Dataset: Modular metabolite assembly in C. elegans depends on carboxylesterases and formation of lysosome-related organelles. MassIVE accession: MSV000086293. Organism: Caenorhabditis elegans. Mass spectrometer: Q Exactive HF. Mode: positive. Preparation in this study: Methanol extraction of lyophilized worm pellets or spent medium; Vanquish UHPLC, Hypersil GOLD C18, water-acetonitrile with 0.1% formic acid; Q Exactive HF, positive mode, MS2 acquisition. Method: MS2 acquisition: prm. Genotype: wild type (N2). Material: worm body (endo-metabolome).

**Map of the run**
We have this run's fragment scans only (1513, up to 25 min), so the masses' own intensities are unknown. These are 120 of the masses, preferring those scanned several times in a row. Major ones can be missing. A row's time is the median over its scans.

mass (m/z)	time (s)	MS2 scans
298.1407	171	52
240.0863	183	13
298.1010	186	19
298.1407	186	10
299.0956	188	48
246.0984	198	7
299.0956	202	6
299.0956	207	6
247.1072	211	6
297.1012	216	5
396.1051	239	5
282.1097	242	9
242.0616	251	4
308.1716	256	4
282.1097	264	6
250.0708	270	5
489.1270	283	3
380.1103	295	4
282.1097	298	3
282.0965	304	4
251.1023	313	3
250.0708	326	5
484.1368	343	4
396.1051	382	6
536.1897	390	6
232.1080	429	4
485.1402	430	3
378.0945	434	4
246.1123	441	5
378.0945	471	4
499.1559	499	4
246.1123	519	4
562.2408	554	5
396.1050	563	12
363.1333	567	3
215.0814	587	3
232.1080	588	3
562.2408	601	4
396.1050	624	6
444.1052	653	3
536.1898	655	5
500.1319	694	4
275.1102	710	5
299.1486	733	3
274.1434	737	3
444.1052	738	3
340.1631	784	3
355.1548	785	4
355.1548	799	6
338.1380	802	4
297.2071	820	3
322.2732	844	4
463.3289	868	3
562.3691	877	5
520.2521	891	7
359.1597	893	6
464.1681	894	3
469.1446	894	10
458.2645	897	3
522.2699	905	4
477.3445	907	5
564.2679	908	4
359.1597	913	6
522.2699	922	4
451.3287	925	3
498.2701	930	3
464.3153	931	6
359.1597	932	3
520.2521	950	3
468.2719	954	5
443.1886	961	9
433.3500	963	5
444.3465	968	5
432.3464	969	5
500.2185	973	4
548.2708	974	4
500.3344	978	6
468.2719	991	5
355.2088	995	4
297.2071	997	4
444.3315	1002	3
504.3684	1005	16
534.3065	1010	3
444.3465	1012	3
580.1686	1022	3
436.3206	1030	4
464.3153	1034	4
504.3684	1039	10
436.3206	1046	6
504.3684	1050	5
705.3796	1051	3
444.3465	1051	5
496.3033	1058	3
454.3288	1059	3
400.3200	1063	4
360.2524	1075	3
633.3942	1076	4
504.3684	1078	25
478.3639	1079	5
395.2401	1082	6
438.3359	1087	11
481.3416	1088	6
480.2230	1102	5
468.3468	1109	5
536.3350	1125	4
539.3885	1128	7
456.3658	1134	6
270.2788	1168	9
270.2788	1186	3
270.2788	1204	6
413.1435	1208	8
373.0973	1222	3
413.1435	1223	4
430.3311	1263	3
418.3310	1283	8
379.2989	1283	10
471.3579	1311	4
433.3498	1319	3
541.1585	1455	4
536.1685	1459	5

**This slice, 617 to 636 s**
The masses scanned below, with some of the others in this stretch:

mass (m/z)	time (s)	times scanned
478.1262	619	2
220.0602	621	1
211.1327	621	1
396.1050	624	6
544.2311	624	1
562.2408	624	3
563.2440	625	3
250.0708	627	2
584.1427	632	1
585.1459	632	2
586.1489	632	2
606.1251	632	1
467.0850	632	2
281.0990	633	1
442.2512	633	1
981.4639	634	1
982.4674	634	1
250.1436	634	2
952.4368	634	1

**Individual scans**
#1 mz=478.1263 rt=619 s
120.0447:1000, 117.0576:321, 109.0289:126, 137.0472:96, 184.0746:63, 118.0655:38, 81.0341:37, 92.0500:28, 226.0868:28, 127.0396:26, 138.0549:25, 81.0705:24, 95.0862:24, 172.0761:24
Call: Ranked ion formulas (unconfirmed): C23H25ClNO8+ 0.12. Fragments with one fitting formula: 109.0289 C6H5O2+.

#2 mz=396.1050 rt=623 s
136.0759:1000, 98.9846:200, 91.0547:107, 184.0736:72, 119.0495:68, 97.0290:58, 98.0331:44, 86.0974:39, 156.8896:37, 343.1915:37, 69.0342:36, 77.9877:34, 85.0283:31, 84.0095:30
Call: C14H23NO10P+; most likely C14H22NO10P as [M+H]+. No structure assigned. Estimated probability 0.80.
Fragment ions: 136.0759: C8H10NO+ | 119.0495: C8H7O+ | 98.9846: H4O4P+ | 97.0290: C5H5O2+ | 91.0547: C7H7+
Candidates for C14H22NO10P [M+H]+, with the chance of each: NCC(O)c1ccc(OC2OC(COP(=O)(O)O)C(O)C(O)C2O)cc1 (in silico) (14%) | something else (86%)

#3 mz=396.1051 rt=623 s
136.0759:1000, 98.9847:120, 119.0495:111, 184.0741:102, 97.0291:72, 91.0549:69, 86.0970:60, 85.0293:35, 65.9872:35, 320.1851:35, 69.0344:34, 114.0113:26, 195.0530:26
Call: C14H23NO10P+; most likely C14H22NO10P as [M+H]+. No structure assigned. Estimated probability 0.80.
Fragment ions: 136.0759: C8H10NO+ | 119.0495: C8H7O+ | 98.9847: H4O4P+ | 97.0291: C5H5O2+ | 91.0549: C7H7+ | 86.0970: C5H12N+
Candidates for C14H22NO10P [M+H]+, with the chance of each: NCC(O)c1ccc(OC2OC(COP(=O)(O)O)C(O)C(O)C2O)cc1 (in silico) (14%) | something else (86%)

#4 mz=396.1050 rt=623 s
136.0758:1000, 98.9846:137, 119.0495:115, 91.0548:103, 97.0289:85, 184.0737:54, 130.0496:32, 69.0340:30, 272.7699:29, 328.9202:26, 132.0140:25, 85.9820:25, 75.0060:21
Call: C14H23NO10P+; most likely C14H22NO10P as [M+H]+. No structure assigned. Estimated probability 0.80.
Fragment ions: 136.0758: C8H10NO+ | 119.0495: C8H7O+ | 98.9846: H4O4P+ | 97.0289: C5H5O2+ | 91.0548: C7H7+
Candidates for C14H22NO10P [M+H]+, with the chance of each: NCC(O)c1ccc(OC2OC(COP(=O)(O)O)C(O)C(O)C2O)cc1 (in silico) (14%) | something else (86%)

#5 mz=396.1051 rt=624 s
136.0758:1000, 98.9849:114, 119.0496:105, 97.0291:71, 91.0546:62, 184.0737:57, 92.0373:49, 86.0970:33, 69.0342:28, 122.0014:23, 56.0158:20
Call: C14H23NO10P+; most likely C14H22NO10P as [M+H]+. No structure assigned. Estimated probability 0.81.
Fragment ions: 136.0758: C8H10NO+ | 119.0496: C8H7O+ | 98.9849: H4O4P+ | 97.0291: C5H5O2+ | 91.0546: C7H7+
Candidates for C14H22NO10P [M+H]+, with the chance of each: NCC(O)c1ccc(OC2OC(COP(=O)(O)O)C(O)C(O)C2O)cc1 (in silico) (14%) | something else (86%)

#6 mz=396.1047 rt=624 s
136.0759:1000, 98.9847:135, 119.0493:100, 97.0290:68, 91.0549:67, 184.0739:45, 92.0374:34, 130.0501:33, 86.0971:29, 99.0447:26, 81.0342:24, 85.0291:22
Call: C14H23NO10P+; most likely C14H22NO10P as [M+H]+. No structure assigned. Estimated probability 0.81.
Fragment ions: 136.0759: C8H10NO+ | 119.0493: C8H7O+ | 98.9847: H4O4P+ | 97.0290: C5H5O2+ | 91.0549: C7H7+
Candidates for C14H22NO10P [M+H]+, with the chance of each: NCC(O)c1ccc(OC2OC(COP(=O)(O)O)C(O)C(O)C2O)cc1 (in silico) (14%) | something else (86%)

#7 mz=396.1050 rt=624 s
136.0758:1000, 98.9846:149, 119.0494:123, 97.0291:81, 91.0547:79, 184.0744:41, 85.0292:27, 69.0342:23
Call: C14H23NO10P+; most likely C14H22NO10P as [M+H]+. No structure assigned. Estimated probability 0.81.
Fragment ions: 136.0758: C8H10NO+ | 119.0494: C8H7O+ | 98.9846: H4O4P+ | 97.0291: C5H5O2+ | 91.0547: C7H7+
Candidates for C14H22NO10P [M+H]+, with the chance of each: NCC(O)c1ccc(OC2OC(COP(=O)(O)O)C(O)C(O)C2O)cc1 (in silico) (14%) | something else (86%)

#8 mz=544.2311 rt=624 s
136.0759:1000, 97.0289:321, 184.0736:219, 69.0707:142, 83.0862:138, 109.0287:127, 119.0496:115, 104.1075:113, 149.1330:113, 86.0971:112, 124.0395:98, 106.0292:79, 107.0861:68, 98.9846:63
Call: Ranked ion formulas (unconfirmed): C25H39NO10P+ 0.31. Fragments with one fitting formula: 149.1330 C11H17+, 136.0759 C8H10NO+, 124.0395 C6H6NO2+, 109.0287 C6H5O2+, 107.0861 C8H11+, 104.1075 C5H14NO+, 97.0289 C5H5O2+, 86.0971 C5H12N+, 83.0862 C6H11+, 69.0707 C5H9+.

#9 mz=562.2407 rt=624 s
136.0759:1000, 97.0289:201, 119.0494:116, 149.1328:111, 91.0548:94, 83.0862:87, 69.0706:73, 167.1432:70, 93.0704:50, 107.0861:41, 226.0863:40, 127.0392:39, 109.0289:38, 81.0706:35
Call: Ranked ion formulas (unconfirmed): C25H41NO11P+ 0.69; C30H37NNaO8+ 0.25. Under C25H41NO11P+: assigned ions: 226.0863 C14H12NO2+, 167.1432 C11H19O+, 149.1328 C11H17+, 136.0759 C8H10NO+, 119.0494 C8H7O+, 107.0861 C8H11+, 97.0289 C5H5O2+, 93.0704 C7H9+, 91.0548 C7H7+, 83.0862 C6H11+, 69.0706 C5H9+.

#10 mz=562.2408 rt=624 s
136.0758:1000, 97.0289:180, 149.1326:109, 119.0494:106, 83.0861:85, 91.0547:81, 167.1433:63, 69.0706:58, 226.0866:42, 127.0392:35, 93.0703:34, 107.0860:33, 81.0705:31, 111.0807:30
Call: Ranked ion formulas (unconfirmed): C25H41NO11P+ 0.69; C30H37NNaO8+ 0.25. Under C25H41NO11P+: peaks explained: 226.0866 C14H12NO2+, 167.1433 C11H19O+, 149.1326 C11H17+, 136.0758 C8H10NO+, 119.0494 C8H7O+, 97.0289 C5H5O2+, 91.0547 C7H7+, 83.0861 C6H11+, 69.0706 C5H9+.

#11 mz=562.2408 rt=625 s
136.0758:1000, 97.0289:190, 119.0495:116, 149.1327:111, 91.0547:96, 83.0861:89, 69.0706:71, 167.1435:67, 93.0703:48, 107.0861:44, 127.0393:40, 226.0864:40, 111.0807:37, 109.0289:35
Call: Ranked ion formulas (unconfirmed): C25H41NO11P+ 0.69; C30H37NNaO8+ 0.25. Under C25H41NO11P+: fragments: 167.1435 C11H19O+, 149.1327 C11H17+, 136.0758 C8H10NO+, 127.0393 C6H7O3+, 119.0495 C8H7O+, 107.0861 C8H11+, 97.0289 C5H5O2+, 93.0703 C7H9+, 91.0547 C7H7+, 83.0861 C6H11+, 69.0706 C5H9+.

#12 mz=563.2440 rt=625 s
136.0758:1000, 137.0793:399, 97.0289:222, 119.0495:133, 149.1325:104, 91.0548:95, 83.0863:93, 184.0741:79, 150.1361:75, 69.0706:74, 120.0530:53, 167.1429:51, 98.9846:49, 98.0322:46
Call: Fragments with one fitting formula: 149.1325 C11H17+, 136.0758 C8H10NO+, 97.0289 C5H5O2+, 91.0548 C7H7+, 83.0863 C6H11+, 69.0706 C5H9+.

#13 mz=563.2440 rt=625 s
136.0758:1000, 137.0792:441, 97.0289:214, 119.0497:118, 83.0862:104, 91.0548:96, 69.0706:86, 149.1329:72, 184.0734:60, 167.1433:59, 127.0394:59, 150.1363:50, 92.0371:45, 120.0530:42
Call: Fragments with one fitting formula: 167.1433 C11H19O+, 149.1329 C11H17+, 136.0758 C8H10NO+, 127.0394 C6H7O3+, 97.0289 C5H5O2+, 91.0548 C7H7+, 83.0862 C6H11+, 69.0706 C5H9+.

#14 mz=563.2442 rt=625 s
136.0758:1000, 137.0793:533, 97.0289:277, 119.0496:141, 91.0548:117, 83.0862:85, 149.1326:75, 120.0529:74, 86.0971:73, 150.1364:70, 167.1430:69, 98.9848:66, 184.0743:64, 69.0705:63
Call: Fragments with one fitting formula: 149.1326 C11H17+, 136.0758 C8H10NO+, 97.0289 C5H5O2+, 91.0548 C7H7+, 86.0971 C5H12N+, 83.0862 C6H11+, 69.0705 C5H9+.

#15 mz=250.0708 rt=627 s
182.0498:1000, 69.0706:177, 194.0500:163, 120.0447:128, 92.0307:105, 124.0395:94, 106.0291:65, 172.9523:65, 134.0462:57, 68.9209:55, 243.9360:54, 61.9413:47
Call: Fragments with one fitting formula: 134.0462 C5H4N5+, 124.0395 C6H6NO2+, 69.0706 C5H9+.

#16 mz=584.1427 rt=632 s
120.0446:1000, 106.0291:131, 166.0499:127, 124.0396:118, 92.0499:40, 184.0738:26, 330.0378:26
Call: Tentatively Nc1ccccc1C(=O)OC1C(OP(=O)(O)O)C(O)C(COC(=O)c2cccnc2)OC1n1ccc2ccccc21 or a related isomer (C27H26N3O10P, [M+H]+). Estimated probability 0.52. Class: Indoles and derivatives.
Fragment ions: 166.0499: C8H8NO3+ | 124.0396: C6H6NO2+ | 120.0446: C7H6NO+ | 106.0291: C6H4NO+
Candidates for C27H26N3O10P [M+H]+, with the chance of each: Nc1ccccc1C(=O)OC1C(OP(=O)(O)O)C(O)C(COC(=O)c2cccnc2)OC1n1ccc2ccccc21 (41%) | Nc1ccccc1C(=O)OCC1OC(n2ccc3ccccc32)C(OC(=O)c2cccnc2)C(OP(=O)(O)O)C1O (11%) | something else (48%)

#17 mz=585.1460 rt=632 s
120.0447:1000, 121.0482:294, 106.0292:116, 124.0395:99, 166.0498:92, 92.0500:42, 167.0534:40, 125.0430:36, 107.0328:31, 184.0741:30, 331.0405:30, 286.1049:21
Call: Tentatively Nc1ccccc1C(=O)OC1C(OP(=O)(O)O)C(O)C(COC(=O)c2cccnc2)OC1n1ccc2ccccc21 or a related isomer (C27H26N3O10P, [M+H]+). Estimated probability 0.51. Class: Indoles and derivatives. What was isolated is the M+1 isotope of that ion.

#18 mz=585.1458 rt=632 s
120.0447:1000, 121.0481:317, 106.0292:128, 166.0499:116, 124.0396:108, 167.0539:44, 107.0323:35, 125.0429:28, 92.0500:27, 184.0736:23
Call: Tentatively Nc1ccccc1C(=O)OC1C(OP(=O)(O)O)C(O)C(COC(=O)c2cccnc2)OC1n1ccc2ccccc21 or a related isomer (C27H26N3O10P, [M+H]+). Estimated probability 0.50. Class: Indoles and derivatives. What was isolated is the M+1 isotope of that ion.

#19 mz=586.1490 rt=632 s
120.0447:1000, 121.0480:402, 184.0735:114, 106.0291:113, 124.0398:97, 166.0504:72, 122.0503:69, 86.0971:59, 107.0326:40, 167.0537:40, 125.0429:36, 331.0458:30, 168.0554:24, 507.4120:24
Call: Ion formula probably C27H27N3O10P+. What was isolated is the M+2 isotope of that ion. Estimated probability 0.79.

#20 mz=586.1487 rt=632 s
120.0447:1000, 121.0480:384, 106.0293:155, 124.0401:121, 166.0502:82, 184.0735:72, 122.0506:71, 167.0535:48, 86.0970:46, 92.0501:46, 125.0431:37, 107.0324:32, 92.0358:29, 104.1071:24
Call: Ion formula probably C27H27N3O10P+. What was isolated is the M+2 isotope of that ion. Estimated probability 0.66.

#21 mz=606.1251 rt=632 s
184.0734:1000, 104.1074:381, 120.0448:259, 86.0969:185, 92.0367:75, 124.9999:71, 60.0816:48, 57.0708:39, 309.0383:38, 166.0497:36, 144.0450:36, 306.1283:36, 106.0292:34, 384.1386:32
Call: Comes out with scan 16, and the two masses fit one molecule, C27H26N3O10P, as [M+H]+ there and [M+Na]+ here. So this ion is probably C27H26N3NaO10P+.
Fragment ions: 120.0448: C7H6NO+ | 104.1074: C5H14NO+ | 86.0969: C5H12N+ | 60.0816: C3H10N+

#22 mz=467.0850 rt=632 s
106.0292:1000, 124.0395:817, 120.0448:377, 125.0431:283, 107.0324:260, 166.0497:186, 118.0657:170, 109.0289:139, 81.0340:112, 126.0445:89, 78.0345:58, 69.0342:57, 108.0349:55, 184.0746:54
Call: C19H20N2O10P+; most likely C19H19N2O10P as [M+H]+. No structure assigned. Estimated probability 0.97.
Fragment ions: 166.0497: C8H8NO3+ | 124.0395: C6H6NO2+ | 120.0448: C7H6NO+ | 118.0657: C8H8N+ | 109.0289: C6H5O2+ | 106.0292: C6H4NO+ | 81.0340: C5H5O+ | 78.0345: C5H4N+ | 69.0342: C4H5O+

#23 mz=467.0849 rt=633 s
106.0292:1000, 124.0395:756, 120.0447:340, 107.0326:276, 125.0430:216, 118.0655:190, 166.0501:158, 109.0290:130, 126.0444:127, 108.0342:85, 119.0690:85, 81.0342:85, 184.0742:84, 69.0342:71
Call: Composition C19H20N2O10P+; not identified further. Estimated probability 0.97.
Fragment ions: 166.0501: C8H8NO3+ | 124.0395: C6H6NO2+ | 120.0447: C7H6NO+ | 118.0655: C8H8N+ | 109.0290: C6H5O2+ | 106.0292: C6H4NO+ | 81.0342: C5H5O+ | 69.0342: C4H5O+

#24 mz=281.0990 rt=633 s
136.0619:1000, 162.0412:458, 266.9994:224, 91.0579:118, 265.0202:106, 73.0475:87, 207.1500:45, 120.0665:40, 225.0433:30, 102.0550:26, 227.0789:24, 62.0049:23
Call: C10H13N6O4+; most likely C10H12N6O4 as [M+H]+. No structure assigned. Estimated probability 1.00.
Fragment ions: 162.0412: C6H4N5O+ | 136.0619: C5H6N5+ | 120.0665: C4H10NO3+
Candidates for C10H12N6O4 [M+H]+, with the chance of each: 3-hydroxy-2-(7H-purin-6-ylcarbamoylamino)butanoic acid, CC(O)C(NC(=O)Nc1ncnc2nc[nH]c12)C(=O)O (48%) | something else (52%)

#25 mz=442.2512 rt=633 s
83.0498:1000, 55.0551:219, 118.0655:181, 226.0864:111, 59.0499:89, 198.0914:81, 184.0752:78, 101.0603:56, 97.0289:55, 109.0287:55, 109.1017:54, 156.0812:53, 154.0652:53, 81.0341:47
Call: Fragments with one fitting formula: 156.0812 C11H10N+, 118.0655 C8H8N+, 109.1017 C8H13+, 109.0287 C6H5O2+, 101.0603 C5H9O2+, 97.0289 C5H5O2+, 83.0498 C5H7O+, 59.0499 C3H7O+.

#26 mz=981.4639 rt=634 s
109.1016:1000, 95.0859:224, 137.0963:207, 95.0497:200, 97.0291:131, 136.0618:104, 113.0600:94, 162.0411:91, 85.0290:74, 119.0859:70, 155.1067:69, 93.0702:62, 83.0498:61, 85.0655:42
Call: Fragments with one fitting formula: 155.1067 C9H15O2+, 137.0963 C9H13O+, 119.0859 C9H11+, 113.0600 C6H9O2+, 109.1016 C8H13+, 97.0291 C5H5O2+, 95.0859 C7H11+, 95.0497 C6H7O+, 93.0702 C7H9+, 85.0290 C4H5O2+, 83.0498 C5H7O+.

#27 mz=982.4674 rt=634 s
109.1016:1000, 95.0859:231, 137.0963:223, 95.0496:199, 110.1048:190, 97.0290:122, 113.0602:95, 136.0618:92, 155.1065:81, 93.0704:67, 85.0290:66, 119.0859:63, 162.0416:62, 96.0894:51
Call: Fragments with one fitting formula: 162.0416 C6H4N5O+, 137.0963 C9H13O+, 136.0618 C5H6N5+, 119.0859 C9H11+, 113.0602 C6H9O2+, 109.1016 C8H13+, 97.0290 C5H5O2+, 95.0859 C7H11+, 95.0496 C6H7O+, 93.0704 C7H9+, 85.0290 C4H5O2+.

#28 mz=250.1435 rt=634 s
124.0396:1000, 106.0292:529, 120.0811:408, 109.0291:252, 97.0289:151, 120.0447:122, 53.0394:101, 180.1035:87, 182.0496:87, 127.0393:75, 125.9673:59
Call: Composition C14H20NO3+; not identified further. Estimated probability 0.99.
Fragment ions: 127.0393: C6H7O3+ | 124.0396: C6H6NO2+ | 120.0811: C8H10N+ | 120.0447: C7H6NO+ | 109.0291: C6H5O2+ | 106.0292: C6H4NO+ | 97.0289: C5H5O2+ | 53.0394: C4H5+

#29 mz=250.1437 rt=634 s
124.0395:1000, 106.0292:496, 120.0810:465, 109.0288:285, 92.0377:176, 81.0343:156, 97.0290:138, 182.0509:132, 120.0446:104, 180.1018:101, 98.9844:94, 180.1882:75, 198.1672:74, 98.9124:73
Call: Composition C14H20NO3+; not identified further. Estimated probability 0.99.
Fragment ions: 180.1018: C10H14NO2+ loss of C4H6O | 124.0395: C6H6NO2+ | 120.0810: C8H10N+ | 120.0446: C7H6NO+ | 109.0288: C6H5O2+ | 106.0292: C6H4NO+ | 97.0290: C5H5O2+ | 81.0343: C5H5O+

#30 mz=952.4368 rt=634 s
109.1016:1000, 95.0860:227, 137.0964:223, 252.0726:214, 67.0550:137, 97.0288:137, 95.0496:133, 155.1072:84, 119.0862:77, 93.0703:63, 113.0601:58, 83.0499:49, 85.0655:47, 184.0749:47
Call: Fragments with one fitting formula: 155.1072 C9H15O2+, 137.0964 C9H13O+, 119.0862 C9H11+, 113.0601 C6H9O2+, 109.1016 C8H13+, 97.0288 C5H5O2+, 95.0860 C7H11+, 95.0496 C6H7O+, 93.0703 C7H9+, 67.0550 C5H7+.

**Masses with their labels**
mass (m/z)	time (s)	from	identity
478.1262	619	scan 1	no label
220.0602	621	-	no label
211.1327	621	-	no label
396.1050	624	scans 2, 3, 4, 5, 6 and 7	probably C14H22NO10P [M+H]+
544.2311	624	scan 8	no label
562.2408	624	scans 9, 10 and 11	no label
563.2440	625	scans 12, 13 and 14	no label
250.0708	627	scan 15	no label
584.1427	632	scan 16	tentatively Nc1ccccc1C(=O)OC1C(OP(=O)(O)O)C(O)C(COC(=O)c2cccnc2)OC1n1ccc2ccccc21 or an isomer, C27H26N3O10P [M+H]+
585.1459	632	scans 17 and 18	perhaps an isotope peak of C27H27N3O10P+
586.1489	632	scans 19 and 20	perhaps an isotope peak of C27H27N3O10P+
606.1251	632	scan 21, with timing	probably [M+Na]+ of the molecule that gives 584.1427 (C27H26N3O10P)
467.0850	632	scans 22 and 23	probably C19H19N2O10P [M+H]+
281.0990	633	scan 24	probably C10H12N6O4 [M+H]+
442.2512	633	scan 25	no label
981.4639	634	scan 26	no label
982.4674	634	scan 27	no label
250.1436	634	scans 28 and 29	C14H20NO3+
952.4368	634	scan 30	no label

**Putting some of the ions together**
- At 632 s, 2 masses probably come from one molecule, tentatively Nc1ccccc1C(=O)OC1C(OP(=O)(O)O)C(O)C(COC(=O)c2cccnc2)OC1n1ccc2ccccc21 or an isomer (C27H26N3O10P): 584.1427 [M+H]+ and 606.1251 [M+Na]+.